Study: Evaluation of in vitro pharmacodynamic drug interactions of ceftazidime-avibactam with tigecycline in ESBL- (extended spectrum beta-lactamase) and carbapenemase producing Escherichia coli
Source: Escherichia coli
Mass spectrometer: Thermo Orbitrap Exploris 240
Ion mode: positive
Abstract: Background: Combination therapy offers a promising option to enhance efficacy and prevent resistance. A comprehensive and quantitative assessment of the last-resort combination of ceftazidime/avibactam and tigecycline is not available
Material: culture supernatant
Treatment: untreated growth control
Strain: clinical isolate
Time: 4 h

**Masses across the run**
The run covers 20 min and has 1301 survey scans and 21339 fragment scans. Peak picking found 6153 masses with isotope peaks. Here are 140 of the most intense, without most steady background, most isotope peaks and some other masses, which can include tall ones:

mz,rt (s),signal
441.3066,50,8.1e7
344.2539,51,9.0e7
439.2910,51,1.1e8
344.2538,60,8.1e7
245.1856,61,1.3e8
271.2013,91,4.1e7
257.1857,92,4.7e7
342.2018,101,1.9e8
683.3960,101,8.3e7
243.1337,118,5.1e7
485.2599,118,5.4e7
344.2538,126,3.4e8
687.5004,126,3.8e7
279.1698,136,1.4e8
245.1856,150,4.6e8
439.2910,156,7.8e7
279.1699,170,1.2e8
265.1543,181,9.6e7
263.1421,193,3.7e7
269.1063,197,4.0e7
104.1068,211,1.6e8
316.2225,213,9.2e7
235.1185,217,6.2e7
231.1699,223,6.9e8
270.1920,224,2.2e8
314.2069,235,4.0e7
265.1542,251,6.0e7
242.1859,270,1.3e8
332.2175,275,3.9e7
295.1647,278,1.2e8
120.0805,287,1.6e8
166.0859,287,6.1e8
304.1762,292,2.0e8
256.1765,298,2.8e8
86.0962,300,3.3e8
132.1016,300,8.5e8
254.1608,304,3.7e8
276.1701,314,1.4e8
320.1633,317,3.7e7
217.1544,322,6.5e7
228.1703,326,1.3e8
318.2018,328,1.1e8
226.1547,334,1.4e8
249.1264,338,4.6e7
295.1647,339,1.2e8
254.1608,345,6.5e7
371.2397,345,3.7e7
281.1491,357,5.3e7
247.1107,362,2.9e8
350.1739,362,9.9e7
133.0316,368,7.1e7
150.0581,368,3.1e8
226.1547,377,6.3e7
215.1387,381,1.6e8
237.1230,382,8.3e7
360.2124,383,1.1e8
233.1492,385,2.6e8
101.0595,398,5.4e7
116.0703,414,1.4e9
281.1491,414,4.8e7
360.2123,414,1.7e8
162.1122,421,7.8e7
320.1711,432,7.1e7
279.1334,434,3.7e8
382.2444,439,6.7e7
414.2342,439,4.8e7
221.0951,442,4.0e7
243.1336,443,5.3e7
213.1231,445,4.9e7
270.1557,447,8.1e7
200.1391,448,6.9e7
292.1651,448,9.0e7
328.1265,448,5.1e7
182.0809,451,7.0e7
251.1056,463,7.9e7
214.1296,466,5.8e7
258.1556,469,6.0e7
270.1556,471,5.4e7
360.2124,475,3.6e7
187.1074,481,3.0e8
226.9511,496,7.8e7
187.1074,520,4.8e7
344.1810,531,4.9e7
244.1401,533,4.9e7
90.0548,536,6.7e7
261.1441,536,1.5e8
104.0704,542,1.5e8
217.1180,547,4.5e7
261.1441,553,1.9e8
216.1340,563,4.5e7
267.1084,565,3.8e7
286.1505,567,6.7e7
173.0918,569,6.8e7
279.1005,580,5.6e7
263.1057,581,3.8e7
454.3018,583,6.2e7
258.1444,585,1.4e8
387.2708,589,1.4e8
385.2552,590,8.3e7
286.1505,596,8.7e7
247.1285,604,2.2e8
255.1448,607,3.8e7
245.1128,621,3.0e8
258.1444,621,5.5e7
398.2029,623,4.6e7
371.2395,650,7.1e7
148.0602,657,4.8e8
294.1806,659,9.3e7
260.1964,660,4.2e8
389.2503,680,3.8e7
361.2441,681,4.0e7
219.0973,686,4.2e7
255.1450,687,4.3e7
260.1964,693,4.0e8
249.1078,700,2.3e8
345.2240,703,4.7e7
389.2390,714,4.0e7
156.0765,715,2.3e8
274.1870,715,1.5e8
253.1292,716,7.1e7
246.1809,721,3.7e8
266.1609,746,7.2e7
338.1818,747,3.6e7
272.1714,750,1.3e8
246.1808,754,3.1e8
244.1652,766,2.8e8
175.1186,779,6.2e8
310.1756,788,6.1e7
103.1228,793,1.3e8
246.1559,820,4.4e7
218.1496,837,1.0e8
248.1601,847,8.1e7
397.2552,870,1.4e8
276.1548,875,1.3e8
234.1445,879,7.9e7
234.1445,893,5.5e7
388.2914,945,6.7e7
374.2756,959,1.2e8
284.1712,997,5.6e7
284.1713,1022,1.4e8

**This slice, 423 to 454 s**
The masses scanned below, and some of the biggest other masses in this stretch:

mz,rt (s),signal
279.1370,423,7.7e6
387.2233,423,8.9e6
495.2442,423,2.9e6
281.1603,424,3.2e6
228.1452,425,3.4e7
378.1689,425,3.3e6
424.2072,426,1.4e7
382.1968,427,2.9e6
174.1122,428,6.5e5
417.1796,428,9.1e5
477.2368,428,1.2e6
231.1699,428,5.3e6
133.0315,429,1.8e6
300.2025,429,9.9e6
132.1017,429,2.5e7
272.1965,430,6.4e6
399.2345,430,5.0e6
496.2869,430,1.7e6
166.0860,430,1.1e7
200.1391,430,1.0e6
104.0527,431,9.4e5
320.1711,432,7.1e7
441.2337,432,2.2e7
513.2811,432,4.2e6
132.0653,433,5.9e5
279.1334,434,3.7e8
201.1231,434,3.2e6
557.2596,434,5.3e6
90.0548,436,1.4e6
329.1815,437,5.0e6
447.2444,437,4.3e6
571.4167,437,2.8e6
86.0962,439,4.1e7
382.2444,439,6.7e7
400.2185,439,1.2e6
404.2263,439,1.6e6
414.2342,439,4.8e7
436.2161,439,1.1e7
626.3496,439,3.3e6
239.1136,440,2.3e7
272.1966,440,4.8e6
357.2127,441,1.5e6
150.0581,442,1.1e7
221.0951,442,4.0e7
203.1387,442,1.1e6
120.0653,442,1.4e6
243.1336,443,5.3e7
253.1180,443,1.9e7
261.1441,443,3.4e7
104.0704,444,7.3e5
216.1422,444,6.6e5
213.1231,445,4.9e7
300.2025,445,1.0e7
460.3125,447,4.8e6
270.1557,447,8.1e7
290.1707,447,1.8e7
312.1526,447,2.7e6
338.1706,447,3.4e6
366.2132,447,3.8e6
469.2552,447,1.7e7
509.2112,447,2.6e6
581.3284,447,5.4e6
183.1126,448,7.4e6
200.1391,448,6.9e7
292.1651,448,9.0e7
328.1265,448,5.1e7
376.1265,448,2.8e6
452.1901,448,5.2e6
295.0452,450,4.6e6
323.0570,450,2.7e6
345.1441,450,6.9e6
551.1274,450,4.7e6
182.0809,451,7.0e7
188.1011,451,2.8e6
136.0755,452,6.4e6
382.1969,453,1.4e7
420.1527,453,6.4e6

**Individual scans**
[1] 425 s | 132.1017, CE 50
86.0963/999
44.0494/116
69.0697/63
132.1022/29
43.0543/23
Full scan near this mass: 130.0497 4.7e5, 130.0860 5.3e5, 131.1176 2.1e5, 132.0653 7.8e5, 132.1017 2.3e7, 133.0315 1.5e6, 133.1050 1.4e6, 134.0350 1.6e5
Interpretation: Formula C6H13NO2, ion [M+H]+. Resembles Leucine (CC(C)CC(N)C(=O)O) but not peak for peak; possibly an isomer. The spectrum does not separate it from Norleucine (CCCCC(N)C(=O)O). Belongs to Carboxylic acids and derivatives.
Peaks: m/z 43.0543 C3H7+ | m/z 44.0494 C2H6N+ | m/z 69.0697 C5H9+ | m/z 86.0963 C5H12N+ | m/z 132.1022 precursor

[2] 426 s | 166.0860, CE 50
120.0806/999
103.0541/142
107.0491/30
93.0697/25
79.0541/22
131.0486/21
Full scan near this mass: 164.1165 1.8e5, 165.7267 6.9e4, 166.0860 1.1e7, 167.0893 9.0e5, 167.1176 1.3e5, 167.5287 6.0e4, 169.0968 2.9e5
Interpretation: Phenylalanine, C9H11NO2, [M+H]+, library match (level 2). SMILES NC(Cc1ccccc1)C(=O)O. Class: Carboxylic acids and derivatives.
Peaks: m/z 79.0541 C6H7+ | m/z 93.0697 C7H9+ | m/z 103.0541 C8H7+ | m/z 107.0491 C7H7O+ | m/z 120.0806 C8H10N+ | m/z 131.0486 C9H7O+

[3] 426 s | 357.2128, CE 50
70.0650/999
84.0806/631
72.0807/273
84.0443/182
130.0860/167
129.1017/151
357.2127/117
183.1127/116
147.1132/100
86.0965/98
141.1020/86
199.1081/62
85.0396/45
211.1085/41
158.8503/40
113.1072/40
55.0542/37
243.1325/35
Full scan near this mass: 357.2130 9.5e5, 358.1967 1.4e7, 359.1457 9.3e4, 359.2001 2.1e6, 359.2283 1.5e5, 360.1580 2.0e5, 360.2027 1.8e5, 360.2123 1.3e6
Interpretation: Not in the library, but it fragments like PyroGlu-Pro-Lys (NCCCCC(NC(=O)C1CCCN1C(=O)C1CCC(=O)N1)C(=O)O) offset by +2.0157 = +H2. (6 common, 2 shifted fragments) Likely C16H28N4O5, observed as [M+H]+. Reads as two more hydrogens (a reduced form). The scaffold is a hypothesis.
Peaks: m/z 70.0650 C4H8N+ | m/z 72.0807 C4H10N+ | m/z 84.0443 C4H6NO+ | m/z 84.0806 C5H10N+ | m/z 86.0965 C5H12N+ | m/z 129.1017 C6H13N2O+ | m/z 130.0860 C6H12NO2+ | m/z 147.1132 C6H15N2O2+ | m/z 183.1127 C9H15N2O2+ | m/z 357.2127 precursor

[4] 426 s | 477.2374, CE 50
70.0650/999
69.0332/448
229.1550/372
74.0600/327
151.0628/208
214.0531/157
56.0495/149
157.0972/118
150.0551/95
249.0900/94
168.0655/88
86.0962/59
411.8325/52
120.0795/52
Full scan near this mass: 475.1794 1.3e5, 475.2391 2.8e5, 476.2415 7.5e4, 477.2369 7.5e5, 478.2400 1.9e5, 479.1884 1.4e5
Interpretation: Ion C20H37N4O7S+, likely [M+H]+ of C20H36N4O7S; structure open. Estimated probability 0.95. Class: Polypeptides.
Peaks: m/z 56.0495 C3H6N+ | m/z 69.0332 C4H5O+ | m/z 70.0650 C4H8N+ | m/z 74.0600 C3H8NO+ | m/z 86.0962 C5H12N+ | m/z 150.0551 C8H8NO2+ | m/z 151.0628 C8H9NO2+• | m/z 157.0972 C7H13N2O2+ | m/z 168.0655 C8H10NO3+ | m/z 214.0531 C9H12NO3S+ | m/z 229.1550 C11H21N2O3+

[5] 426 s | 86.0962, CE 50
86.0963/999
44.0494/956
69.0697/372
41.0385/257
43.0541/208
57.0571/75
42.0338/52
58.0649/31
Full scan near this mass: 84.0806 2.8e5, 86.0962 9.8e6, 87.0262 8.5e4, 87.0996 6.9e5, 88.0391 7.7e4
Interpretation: The ion is C5H12N+. Estimated probability 1.00.
Peaks: m/z 41.0385 C3H5+ | m/z 42.0338 C2H4N+ | m/z 43.0541 C3H7+ | m/z 44.0494 C2H6N+ | m/z 69.0697 C5H9+ | m/z 86.0963 precursor

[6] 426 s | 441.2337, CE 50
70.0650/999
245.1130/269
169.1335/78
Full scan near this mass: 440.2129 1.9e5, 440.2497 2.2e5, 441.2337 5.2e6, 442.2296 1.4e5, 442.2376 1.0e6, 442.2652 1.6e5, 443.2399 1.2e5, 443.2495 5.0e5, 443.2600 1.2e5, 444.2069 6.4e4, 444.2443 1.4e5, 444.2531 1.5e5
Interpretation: Ion C20H33N4O7+, likely [M+H]+ of C20H32N4O7; structure open. Estimated probability 1.00. Class: Polypeptides.
Candidates for C20H32N4O7 [M+H]+, with the chance of each: CC(C)C(NC(=O)C1CCCN1)C(=O)N1CCCC1C(=O)NC(CCC(=O)O)C(=O)O (in silico) 0.16 | CC(C)C(N)C(=O)N1CCCC1C(=O)N1CCCC1C(=O)NC(CCC(=O)O)C(=O)O (in silico) 0.03 | something else 0.81
Peaks: m/z 70.0650 C4H8N+ | m/z 169.1335 C9H17N2O+ | m/z 245.1130 C10H17N2O5+

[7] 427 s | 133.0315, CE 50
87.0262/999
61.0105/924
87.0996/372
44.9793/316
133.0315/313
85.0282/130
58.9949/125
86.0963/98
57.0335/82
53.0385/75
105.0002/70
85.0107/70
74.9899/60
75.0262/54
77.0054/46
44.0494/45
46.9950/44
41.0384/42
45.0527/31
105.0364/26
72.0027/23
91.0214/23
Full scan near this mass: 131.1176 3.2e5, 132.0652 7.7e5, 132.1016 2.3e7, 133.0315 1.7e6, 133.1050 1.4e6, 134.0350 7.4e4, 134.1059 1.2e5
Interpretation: The ion is C5H9O2S+. May be an in-source fragment. Estimated probability 1.00.
Peaks: m/z 41.0384 C3H5+ | m/z 44.9793 CHS+ | m/z 46.9950 CH3S+ | m/z 53.0385 C4H5+ | m/z 57.0335 C3H5O+ | m/z 58.9949 C2H3S+ | m/z 61.0105 C2H5S+ | m/z 74.9899 C2H3OS+ | m/z 75.0262 C3H7S+ | m/z 77.0054 C2H5OS+ | m/z 85.0107 C4H5S+ | m/z 85.0282 C4H5O2+ | m/z 87.0262 C4H7S+ | m/z 105.0002 C3H5O2S+ | m/z 133.0315 precursor

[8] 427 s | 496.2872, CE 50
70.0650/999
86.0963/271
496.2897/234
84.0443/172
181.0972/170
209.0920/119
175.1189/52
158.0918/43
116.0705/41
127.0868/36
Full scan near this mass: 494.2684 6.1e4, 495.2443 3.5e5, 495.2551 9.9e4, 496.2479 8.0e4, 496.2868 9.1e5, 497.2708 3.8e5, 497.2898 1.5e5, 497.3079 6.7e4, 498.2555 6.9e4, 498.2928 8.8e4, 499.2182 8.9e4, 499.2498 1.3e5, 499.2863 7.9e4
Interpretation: The ion is C22H38N7O6+. Estimated probability 0.98. Class: Polypeptides.
Peaks: m/z 70.0650 C4H8N+ | m/z 84.0443 C4H6NO+ | m/z 86.0963 C5H12N+ | m/z 116.0705 C5H10NO2+ | m/z 158.0918 C6H12N3O2+ | m/z 175.1189 C6H15N4O2+ | m/z 181.0972 C9H13N2O2+ | m/z 209.0920 C10H13N2O3+ | m/z 496.2897 precursor

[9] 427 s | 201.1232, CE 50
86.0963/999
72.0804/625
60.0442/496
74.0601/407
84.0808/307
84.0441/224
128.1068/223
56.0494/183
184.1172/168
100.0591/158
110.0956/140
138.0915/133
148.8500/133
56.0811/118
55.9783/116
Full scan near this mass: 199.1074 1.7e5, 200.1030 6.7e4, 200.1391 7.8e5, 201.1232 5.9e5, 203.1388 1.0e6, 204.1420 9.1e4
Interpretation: The ion is C9H17N2O3+. Estimated probability 1.00. Class: Carboxylic acids and derivatives.
Candidates, with the chance of each: CC(C)CC1N=C(O)C(CO)N=C1O as [M+H]+ 0.15 | Cyclo-(Ile-Ser), CCC(C)C1NC(=O)C(CO)NC1=O as [M+H]+ 0.07 | Serylleucine, CC(C)CC(NC(=O)C(N)CO)C(=O)O as [M+H-H2O]+ 0.05 | Ser-Ile, CCC(C)C(NC(=O)C(N)CO)C(=O)O as [M+H-H2O]+ 0.04 | something else 0.69
Peaks: m/z 56.0494 C3H6N+ | m/z 60.0442 C2H6NO+ | m/z 72.0804 C4H10N+ | m/z 74.0601 C3H8NO+ | m/z 84.0441 C4H6NO+ | m/z 84.0808 C5H10N+ | m/z 86.0963 C5H12N+ | m/z 110.0956 C7H12N+ | m/z 128.1068 C7H14NO+ | m/z 138.0915 C8H12NO+

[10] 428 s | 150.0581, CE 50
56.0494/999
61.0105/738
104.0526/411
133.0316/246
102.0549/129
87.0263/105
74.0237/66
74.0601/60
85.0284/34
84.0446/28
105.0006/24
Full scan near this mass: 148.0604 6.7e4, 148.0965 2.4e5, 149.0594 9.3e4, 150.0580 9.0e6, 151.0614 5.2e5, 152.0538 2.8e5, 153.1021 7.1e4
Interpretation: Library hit: Methionine; C5H11NO2S; [M+H]+; C(CC(N)C(=O)O)SC. Isomers are not excluded. Compound class: Carboxylic acids and derivatives.
Peaks: m/z 56.0494 C3H6N+ | m/z 61.0105 C2H5S+ | m/z 74.0237 C2H4NO2+ | m/z 74.0601 C3H8NO+ | m/z 84.0446 C4H6NO+ | m/z 85.0284 C4H5O2+ | m/z 87.0263 C4H7S+ | m/z 102.0549 C4H8NO2+ | m/z 104.0526 C4H10NS+ | m/z 105.0006 C3H5O2S+ | m/z 133.0316 C5H9O2S+

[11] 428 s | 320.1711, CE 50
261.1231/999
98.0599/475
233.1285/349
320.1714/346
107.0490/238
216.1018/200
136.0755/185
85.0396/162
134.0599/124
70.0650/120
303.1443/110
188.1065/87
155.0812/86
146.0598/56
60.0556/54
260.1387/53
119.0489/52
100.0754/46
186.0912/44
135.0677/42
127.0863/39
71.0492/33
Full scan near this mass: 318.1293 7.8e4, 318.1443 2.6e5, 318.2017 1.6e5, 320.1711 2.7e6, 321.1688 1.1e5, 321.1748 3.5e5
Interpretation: Ion C15H22N5O3+, likely [M+H]+ of C15H21N5O3; structure open. Estimated probability 0.99.
Candidates for C15H21N5O3 [M+H]+, with the chance of each: N=C(N)NCCCC1NC(=O)C(Cc2ccc(O)cc2)NC1=O 0.50 | something else 0.50
Peaks: m/z 70.0650 C4H8N+ | m/z 85.0396 C3H5N2O+ | m/z 98.0599 C5H8NO+ | m/z 100.0754 C5H10NO+ | m/z 107.0490 C7H7O+ | m/z 119.0489 C8H7O+ | m/z 134.0599 C8H8NO+ | m/z 136.0755 C8H10NO+ | m/z 146.0598 C9H8NO+ | m/z 155.0812 C7H11N2O2+ | m/z 186.0912 C12H12NO+ | m/z 188.1065 C12H14NO+ | m/z 216.1018 C13H14NO2+ | m/z 233.1285 C13H17N2O2+ | m/z 260.1387 C14H18N3O2+ | m/z 261.1231 C14H17N2O3+ | m/z 303.1443 C15H19N4O3+ | m/z 320.1714 precursor

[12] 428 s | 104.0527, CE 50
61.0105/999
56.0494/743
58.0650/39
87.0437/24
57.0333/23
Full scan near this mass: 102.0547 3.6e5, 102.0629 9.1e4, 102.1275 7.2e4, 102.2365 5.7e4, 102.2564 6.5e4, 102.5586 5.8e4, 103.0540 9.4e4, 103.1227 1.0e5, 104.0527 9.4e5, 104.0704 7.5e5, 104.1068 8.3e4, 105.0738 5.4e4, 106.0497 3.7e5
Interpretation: The ion is C4H10NS+. May be an in-source fragment. Estimated probability 1.00.
Peaks: m/z 56.0494 C3H6N+ | m/z 61.0105 C2H5S+

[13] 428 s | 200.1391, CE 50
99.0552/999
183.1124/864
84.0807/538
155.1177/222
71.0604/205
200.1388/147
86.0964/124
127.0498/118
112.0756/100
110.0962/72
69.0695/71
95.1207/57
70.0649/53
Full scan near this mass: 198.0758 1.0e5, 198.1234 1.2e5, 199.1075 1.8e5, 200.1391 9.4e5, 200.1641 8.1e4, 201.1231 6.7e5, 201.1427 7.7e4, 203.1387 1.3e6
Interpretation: The ion is C9H18N3O2+. Estimated probability 0.99. Class: Carboxylic acids and derivatives.
Candidates for C9H17N3O2 [M+H]+, with the chance of each: 3-(4-aminobutyl)-6-methylpiperazine-2,5-dione, CC1NC(=O)C(CCCCN)NC1=O 0.27 | something else 0.73
Peaks: m/z 69.0695 C5H9+ | m/z 70.0649 C4H8N+ | m/z 71.0604 C3H7N2+ | m/z 84.0807 C5H10N+ | m/z 86.0964 C5H12N+ | m/z 99.0552 C4H7N2O+ | m/z 110.0962 C7H12N+ | m/z 112.0756 C6H10NO+ | m/z 127.0498 C5H7N2O2+ | m/z 155.1177 C8H15N2O+ | m/z 183.1124 C9H15N2O2+ | m/z 200.1388 precursor

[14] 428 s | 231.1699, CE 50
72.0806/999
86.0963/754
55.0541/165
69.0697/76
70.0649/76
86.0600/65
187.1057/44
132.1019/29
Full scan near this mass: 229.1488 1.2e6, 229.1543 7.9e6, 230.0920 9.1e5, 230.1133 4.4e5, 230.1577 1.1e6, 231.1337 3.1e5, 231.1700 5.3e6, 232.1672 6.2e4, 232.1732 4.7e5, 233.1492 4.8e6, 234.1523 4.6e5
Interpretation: Tentative: ValylIsoleucine (C11H22N2O3, [M+H]+), CCC(C)C(NC(=O)C(N)C(C)C)C(=O)O, or a close isomer. Belongs to Carboxylic acids and derivatives.
Peaks: m/z 55.0541 C4H7+ | m/z 70.0649 C4H8N+ | m/z 72.0806 C4H10N+ | m/z 86.0963 C5H12N+ | m/z 132.1019 C6H14NO2+

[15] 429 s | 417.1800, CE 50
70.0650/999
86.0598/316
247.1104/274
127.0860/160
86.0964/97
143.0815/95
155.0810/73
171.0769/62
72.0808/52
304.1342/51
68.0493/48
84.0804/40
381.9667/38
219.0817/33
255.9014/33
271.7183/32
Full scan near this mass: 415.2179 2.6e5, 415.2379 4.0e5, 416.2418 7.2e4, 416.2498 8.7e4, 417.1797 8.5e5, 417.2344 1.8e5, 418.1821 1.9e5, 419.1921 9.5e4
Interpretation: Ion C17H29N4O6S+, likely [M+H]+ of C17H28N4O6S; structure open. Estimated probability 0.95.
Candidates for C17H28N4O6S [M+H]+, with the chance of each: CSCCC(NC(=O)C1CCCN1C(=O)CNC(=O)C1CC(O)CN1)C(=O)O (in silico) 0.11 | CSCCC(NC(=O)C1CCCN1C(=O)C1CC(O)CN1C(=O)CN)C(=O)O (in silico) 0.04 | something else 0.85
Peaks: m/z 68.0493 C4H6N+ | m/z 70.0650 C4H8N+ | m/z 72.0808 C4H10N+ | m/z 84.0804 C5H10N+ | m/z 86.0598 C4H8NO+ | m/z 86.0964 C5H12N+ | m/z 127.0860 C6H11N2O+ | m/z 143.0815 C6H11N2O2+ | m/z 155.0810 C7H11N2O2+ | m/z 171.0769 C7H11N2O3+ | m/z 247.1104 C10H19N2O3S+

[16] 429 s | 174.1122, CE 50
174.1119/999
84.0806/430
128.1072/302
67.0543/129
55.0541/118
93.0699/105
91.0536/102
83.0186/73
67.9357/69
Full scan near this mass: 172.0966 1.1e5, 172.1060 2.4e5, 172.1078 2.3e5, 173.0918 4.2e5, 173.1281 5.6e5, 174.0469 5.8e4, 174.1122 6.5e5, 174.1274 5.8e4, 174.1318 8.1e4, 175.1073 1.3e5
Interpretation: Ion C8H16NO3+, likely [M+H]+ of C8H15NO3; structure open. Estimated probability 0.95.
Candidates for C8H15NO3 [M+H]+, with the chance of each: 2-amino-8-oxooctanoic acid, NC(CCCCCC=O)C(=O)O 0.07 | O=C(O)C(O)CC1CCCCN1 (in silico) 0.05 | something else 0.88
Peaks: m/z 55.0541 C4H7+ | m/z 67.0543 C5H7+ | m/z 84.0806 C5H10N+ | m/z 91.0536 C7H7+ | m/z 93.0699 C7H9+ | m/z 128.1072 C7H14NO+ | m/z 174.1119 precursor

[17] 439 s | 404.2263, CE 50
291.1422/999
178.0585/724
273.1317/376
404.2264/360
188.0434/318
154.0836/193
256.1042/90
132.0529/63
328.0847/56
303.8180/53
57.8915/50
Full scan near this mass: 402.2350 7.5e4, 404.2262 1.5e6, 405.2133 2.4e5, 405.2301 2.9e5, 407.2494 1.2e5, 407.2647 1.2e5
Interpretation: Tentatively CCC(C)C(NC(=O)C(Cc1cnc[nH]1)NC(=O)C(N)CC(C)C)C(=O)O or a related isomer (C18H31N5O4, [M+Na]+). Estimated probability 0.51. Class: Polypeptides.
Peaks: m/z 132.0529 C5H7N3Na+ | m/z 154.0836 C6H13NNaO2+ | m/z 178.0585 C6H9N3NaO2+ | m/z 188.0434 C7H7N3NaO2+ | m/z 256.1042 C9H14N5O4+ | m/z 273.1317 C12H18N4NaO2+ | m/z 291.1422 C12H20N4NaO3+ | m/z 404.2264 precursor

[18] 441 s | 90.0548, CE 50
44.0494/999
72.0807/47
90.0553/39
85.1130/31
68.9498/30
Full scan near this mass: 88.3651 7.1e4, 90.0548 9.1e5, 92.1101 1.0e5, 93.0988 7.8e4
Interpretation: Ion C3H8NO2+, likely [M+H]+ of C3H7NO2; structure open. Estimated probability 0.84.
Candidates for C3H7NO2 [M+H]+, with the chance of each: Sarcosine, CNCC(=O)O 0.37 | beta-Alanine, NCCC(=O)O 0.04 | something else 0.59
Peaks: m/z 44.0494 C2H6N+ | m/z 90.0553 precursor

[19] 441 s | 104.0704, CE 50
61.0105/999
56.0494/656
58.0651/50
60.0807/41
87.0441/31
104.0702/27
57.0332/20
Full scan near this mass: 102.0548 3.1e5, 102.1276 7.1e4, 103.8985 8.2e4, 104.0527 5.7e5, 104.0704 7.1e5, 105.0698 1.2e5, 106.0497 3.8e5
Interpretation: Ion C4H10NO2+, likely [M+H]+ of C4H9NO2; structure open. Much of the strong signal is not assigned to this ion.

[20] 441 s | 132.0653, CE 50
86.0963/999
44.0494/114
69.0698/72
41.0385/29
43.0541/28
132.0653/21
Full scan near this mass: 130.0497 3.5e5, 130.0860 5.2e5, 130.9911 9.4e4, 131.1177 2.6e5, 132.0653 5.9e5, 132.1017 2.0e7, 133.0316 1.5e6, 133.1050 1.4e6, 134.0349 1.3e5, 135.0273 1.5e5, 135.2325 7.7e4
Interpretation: The ion is C5H10NO3+. Much of the strong signal is not assigned to this ion. The spectrum may be mixed.

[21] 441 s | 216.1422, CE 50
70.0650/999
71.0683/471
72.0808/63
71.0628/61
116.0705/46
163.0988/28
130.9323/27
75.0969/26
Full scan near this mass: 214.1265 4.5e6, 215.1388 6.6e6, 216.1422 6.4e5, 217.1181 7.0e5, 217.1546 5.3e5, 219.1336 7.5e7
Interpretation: Likely H-Pro-Val-OH, CC(C)C(NC(=O)C1CCCN1)C(=O)O or a close isomer (C10H18N2O3, [M+H]+). Estimated probability 0.73. Class: Carboxylic acids and derivatives. The selected precursor is its M+1 isotope peak.

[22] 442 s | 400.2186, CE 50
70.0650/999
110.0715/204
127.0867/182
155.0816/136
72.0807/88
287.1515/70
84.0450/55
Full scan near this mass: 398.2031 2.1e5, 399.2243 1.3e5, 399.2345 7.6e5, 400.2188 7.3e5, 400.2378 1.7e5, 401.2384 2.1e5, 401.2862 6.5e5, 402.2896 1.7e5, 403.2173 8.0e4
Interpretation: Best ion formula, uncertain: C17H30N5O6+. Estimated probability 0.87.
Peaks: m/z 70.0650 C4H8N+ | m/z 72.0807 C4H10N+ | m/z 84.0450 C4H6NO+ | m/z 110.0715 C5H8N3+ | m/z 127.0867 C6H11N2O+ | m/z 155.0816 C7H11N2O2+

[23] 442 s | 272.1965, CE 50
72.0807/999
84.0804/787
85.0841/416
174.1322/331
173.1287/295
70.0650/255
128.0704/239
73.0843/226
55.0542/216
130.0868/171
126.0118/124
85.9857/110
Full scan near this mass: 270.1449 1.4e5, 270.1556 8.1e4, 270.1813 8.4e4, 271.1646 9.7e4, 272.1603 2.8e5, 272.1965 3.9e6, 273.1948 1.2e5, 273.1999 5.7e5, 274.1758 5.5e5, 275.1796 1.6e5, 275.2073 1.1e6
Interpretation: Ion C13H26N3O3+, likely [M+H]+ of C13H25N3O3; structure open. Estimated probability 0.82. Class: Carboxylic acids and derivatives. A better scan would help confirm this.
Peaks: m/z 55.0542 C4H7+ | m/z 70.0650 C4H8N+ | m/z 72.0807 C4H10N+ | m/z 84.0804 C5H10N+ | m/z 128.0704 C6H10NO2+ | m/z 130.0868 C6H12NO2+ | m/z 173.1287 C8H17N2O2+

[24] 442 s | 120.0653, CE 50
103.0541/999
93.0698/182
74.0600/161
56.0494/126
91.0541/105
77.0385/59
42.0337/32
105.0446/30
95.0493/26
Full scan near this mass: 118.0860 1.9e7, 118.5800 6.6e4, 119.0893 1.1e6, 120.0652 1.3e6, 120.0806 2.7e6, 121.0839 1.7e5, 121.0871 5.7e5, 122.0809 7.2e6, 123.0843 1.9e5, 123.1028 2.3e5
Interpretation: The ion is C4H10NO3+. The spectrum may be mixed.

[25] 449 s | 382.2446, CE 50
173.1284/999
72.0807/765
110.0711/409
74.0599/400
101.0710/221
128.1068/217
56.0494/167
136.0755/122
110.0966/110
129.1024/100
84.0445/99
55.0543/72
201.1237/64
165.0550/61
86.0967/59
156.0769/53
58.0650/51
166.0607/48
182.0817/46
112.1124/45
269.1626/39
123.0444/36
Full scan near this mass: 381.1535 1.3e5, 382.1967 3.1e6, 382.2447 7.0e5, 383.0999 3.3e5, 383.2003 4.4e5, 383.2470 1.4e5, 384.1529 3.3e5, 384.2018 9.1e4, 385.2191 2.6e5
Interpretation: Appears at about the same time as scan 17, and together they fit one molecule, C18H31N5O4, as [M+Na]+ there and [M+H]+ here. Without that clue: Tentatively CCC(C)C(N)C(=O)NC(Cc1cnc[nH]1)C(=O)NC(CC(C)C)C(=O)O or a related isomer (C18H31N5O4, [M+H]+). Estimated probability 0.51. Class: Polypeptides. The spectrum may be mixed.
Peaks: m/z 55.0543 C4H7+ | m/z 56.0494 C3H6N+ | m/z 58.0650 C3H8N+ | m/z 72.0807 C4H10N+ | m/z 74.0599 C3H8NO+ | m/z 84.0445 C4H6NO+ | m/z 86.0967 C5H12N+ | m/z 101.0710 C4H9N2O+ | m/z 110.0711 C5H8N3+ | m/z 110.0966 C7H12N+ | m/z 112.1124 C7H14N+ | m/z 128.1068 C7H14NO+ | m/z 129.1024 C6H13N2O+ | m/z 136.0755 C8H10NO+ | m/z 156.0769 C6H10N3O2+ | m/z 165.0550 C9H9O3+ | m/z 166.0607 C7H8N3O2+ | m/z 173.1284 C8H17N2O2+ | m/z 182.0817 C9H12NO3+ | m/z 201.1237 C9H17N2O3+

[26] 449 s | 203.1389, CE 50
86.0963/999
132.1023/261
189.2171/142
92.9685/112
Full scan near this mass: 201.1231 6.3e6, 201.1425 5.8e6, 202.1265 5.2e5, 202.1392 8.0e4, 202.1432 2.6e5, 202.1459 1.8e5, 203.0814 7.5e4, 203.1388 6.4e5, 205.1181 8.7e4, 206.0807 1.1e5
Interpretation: Ion C9H19N2O3+, likely [M+H]+ of C9H18N2O3; structure open. Estimated probability 0.87.
Peaks: m/z 86.0963 C5H12N+ | m/z 132.1023 C6H14NO2+

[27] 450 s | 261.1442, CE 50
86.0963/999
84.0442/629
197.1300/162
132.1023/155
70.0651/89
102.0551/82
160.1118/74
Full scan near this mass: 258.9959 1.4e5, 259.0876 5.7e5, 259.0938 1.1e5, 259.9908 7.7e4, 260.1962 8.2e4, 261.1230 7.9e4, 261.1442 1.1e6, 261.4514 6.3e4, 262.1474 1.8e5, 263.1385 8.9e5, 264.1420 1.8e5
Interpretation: Tentatively Glu-Leu, CC(C)CC(NC(=O)C(N)CCC(=O)O)C(=O)O or a related isomer (C11H20N2O5, [M+H]+). Estimated probability 0.52. Class: Carboxylic acids and derivatives.
Candidates for C11H20N2O5 [M+H]+, with the chance of each: Glu-Leu, CC(C)CC(NC(=O)C(N)CCC(=O)O)C(=O)O 0.44 | glutamylisoleucine, CCC(C)C(NC(=O)C(N)CCC(=O)O)C(=O)O 0.04 | something else 0.52
Peaks: m/z 70.0651 C4H8N+ | m/z 84.0442 C4H6NO+ | m/z 86.0963 C5H12N+ | m/z 102.0551 C4H8NO2+ | m/z 132.1023 C6H14NO2+

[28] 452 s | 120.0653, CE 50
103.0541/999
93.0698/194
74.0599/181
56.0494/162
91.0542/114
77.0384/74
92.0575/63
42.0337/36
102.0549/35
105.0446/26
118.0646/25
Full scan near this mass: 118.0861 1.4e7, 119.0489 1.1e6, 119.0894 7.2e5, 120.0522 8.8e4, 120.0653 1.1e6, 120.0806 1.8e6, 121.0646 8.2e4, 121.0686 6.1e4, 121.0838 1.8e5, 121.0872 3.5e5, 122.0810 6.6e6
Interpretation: The ion is C4H10NO3+. The spectrum may be mixed.

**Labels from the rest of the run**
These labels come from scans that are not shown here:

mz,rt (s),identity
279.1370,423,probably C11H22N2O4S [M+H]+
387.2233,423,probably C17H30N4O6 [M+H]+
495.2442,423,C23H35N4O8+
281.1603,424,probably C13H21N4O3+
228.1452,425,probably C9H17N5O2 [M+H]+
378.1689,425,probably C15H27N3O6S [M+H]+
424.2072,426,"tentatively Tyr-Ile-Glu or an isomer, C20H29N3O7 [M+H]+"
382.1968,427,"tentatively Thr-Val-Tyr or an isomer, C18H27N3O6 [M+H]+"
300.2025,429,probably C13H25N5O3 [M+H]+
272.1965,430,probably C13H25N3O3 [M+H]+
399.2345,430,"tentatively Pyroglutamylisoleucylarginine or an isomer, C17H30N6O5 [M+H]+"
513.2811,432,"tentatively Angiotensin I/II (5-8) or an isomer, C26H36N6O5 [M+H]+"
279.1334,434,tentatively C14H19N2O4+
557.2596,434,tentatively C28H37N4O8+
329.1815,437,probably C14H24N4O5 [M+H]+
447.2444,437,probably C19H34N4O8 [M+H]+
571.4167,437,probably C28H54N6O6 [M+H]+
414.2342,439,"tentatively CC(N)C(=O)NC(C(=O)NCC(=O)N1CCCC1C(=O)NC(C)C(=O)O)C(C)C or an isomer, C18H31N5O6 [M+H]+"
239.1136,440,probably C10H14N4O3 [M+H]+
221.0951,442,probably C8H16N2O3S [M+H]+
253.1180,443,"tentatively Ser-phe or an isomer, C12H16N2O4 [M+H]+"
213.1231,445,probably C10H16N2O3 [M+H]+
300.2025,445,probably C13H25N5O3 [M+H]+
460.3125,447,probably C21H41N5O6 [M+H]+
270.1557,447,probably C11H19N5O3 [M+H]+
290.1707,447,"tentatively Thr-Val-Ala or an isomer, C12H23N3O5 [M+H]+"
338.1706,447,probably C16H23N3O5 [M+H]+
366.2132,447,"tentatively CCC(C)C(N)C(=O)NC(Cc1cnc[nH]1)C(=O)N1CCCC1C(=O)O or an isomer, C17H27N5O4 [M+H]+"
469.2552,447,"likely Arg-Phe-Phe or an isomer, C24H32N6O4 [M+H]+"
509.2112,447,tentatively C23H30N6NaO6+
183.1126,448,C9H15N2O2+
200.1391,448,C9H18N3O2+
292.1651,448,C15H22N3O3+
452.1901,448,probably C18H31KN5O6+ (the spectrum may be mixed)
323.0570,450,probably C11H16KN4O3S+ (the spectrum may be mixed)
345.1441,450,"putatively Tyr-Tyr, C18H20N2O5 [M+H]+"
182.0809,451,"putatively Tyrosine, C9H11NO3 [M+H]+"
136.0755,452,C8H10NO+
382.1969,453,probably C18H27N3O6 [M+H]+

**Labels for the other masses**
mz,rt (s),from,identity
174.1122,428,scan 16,probably C8H15NO3 [M+H]+
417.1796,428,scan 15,probably C17H28N4O6S [M+H]+
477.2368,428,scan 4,probably C20H36N4O7S [M+H]+
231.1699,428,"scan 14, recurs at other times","tentatively ValylIsoleucine or an isomer, C11H22N2O3 [M+H]+ (perhaps background, or a peak's tail)"
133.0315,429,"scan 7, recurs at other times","C5H9O2S+ (perhaps background, or a peak's tail)"
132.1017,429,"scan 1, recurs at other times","tentatively Leucine or an isomer, C6H13NO2 [M+H]+ (perhaps background, or a peak's tail)"
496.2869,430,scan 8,C22H38N7O6+
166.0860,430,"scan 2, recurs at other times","putatively Phenylalanine, C9H11NO2 [M+H]+ (perhaps background, or a peak's tail)"
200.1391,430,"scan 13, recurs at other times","C9H18N3O2+ (perhaps background, or a peak's tail)"
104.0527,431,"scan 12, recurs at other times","C4H10NS+ (perhaps background, or a peak's tail)"
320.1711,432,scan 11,probably C15H21N5O3 [M+H]+
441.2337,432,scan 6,probably C20H32N4O7 [M+H]+
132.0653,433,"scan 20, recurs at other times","probably C5H10NO3+ (the spectrum may be mixed) (perhaps background, or a peak's tail)"
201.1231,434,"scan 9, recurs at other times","C9H17N2O3+ (perhaps background, or a peak's tail)"
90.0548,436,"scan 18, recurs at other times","probably C3H7NO2 [M+H]+ (perhaps background, or a peak's tail)"
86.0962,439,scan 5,C5H12N+
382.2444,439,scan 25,"tentatively CCC(C)C(N)C(=O)NC(Cc1cnc[nH]1)C(=O)NC(CC(C)C)C(=O)O or an isomer, C18H31N5O4 [M+H]+ (the spectrum may be mixed)"
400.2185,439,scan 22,tentatively C17H30N5O6+
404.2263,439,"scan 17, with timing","tentatively CCC(C)C(NC(=O)C(Cc1cnc[nH]1)NC(=O)C(N)CC(C)C)C(=O)O or an isomer, C18H31N5O4 [M+Na]+, though it may just be [M+Na]+ of the molecule that gives 382.2444 (C18H31N5O4)"
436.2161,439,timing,probably [M+Na]+ of the molecule that gives 414.2342 (C18H31N5O6)
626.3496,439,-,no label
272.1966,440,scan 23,probably C13H25N3O3 [M+H]+
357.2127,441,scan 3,probably C16H28N4O5 [M+H]+
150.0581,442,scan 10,"putatively Methionine, C5H11NO2S [M+H]+"
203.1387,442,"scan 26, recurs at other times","probably C9H18N2O3 [M+H]+ (perhaps background, or a peak's tail)"
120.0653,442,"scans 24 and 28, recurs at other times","probably C4H10NO3+ (the spectrum may be mixed) (perhaps background, or a peak's tail)"
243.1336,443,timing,probably [M+H-H2O]+ of the molecule that gives 261.1441 (tentatively Glu-Leu or an isomer)
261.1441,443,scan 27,"tentatively Glu-Leu or an isomer, C11H20N2O5 [M+H]+"
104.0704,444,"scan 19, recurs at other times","probably C4H9NO2 [M+H]+ (the spectrum may be mixed) (perhaps background, or a peak's tail)"
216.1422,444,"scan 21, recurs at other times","perhaps an isotope peak of C10H19N2O3+ (perhaps background, or a peak's tail)"
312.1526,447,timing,probably [M+Na]+ of the molecule that gives 290.1707 (tentatively Thr-Val-Ala or an isomer)
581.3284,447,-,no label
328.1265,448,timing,probably [M+K]+ of the molecule that gives 290.1707 (tentatively Thr-Val-Ala or an isomer)
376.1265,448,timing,probably [M+K]+ of the molecule that gives 338.1706 (C16H23N3O5)
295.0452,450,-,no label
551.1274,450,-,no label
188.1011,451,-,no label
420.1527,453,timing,probably [M+K]+ of the molecule that gives 382.1969 (C18H27N3O6)

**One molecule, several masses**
- At 439 s, 2 masses probably come from one molecule, tentatively CC(N)C(=O)NC(C(=O)NCC(=O)N1CCCC1C(=O)NC(C)C(=O)O)C(C)C or an isomer (C18H31N5O6): 414.2342 [M+H]+ and 436.2161 [M+Na]+.
- At 443 s, 2 masses probably come from one molecule, tentatively Glu-Leu or an isomer (C11H20N2O5): 261.1441 [M+H]+ and 243.1336 [M+H-H2O]+.
- At 447 s, 3 masses probably come from one molecule, tentatively Thr-Val-Ala or an isomer (C12H23N3O5): 290.1707 [M+H]+, 312.1526 [M+Na]+ and 328.1265 [M+K]+.
- At 447 s, 2 masses probably come from one molecule, C16H23N3O5: 338.1706 [M+H]+ and 376.1265 [M+K]+.
- At 453 s, 2 masses probably come from one molecule, C18H27N3O6: 382.1969 [M+H]+ and 420.1527 [M+K]+.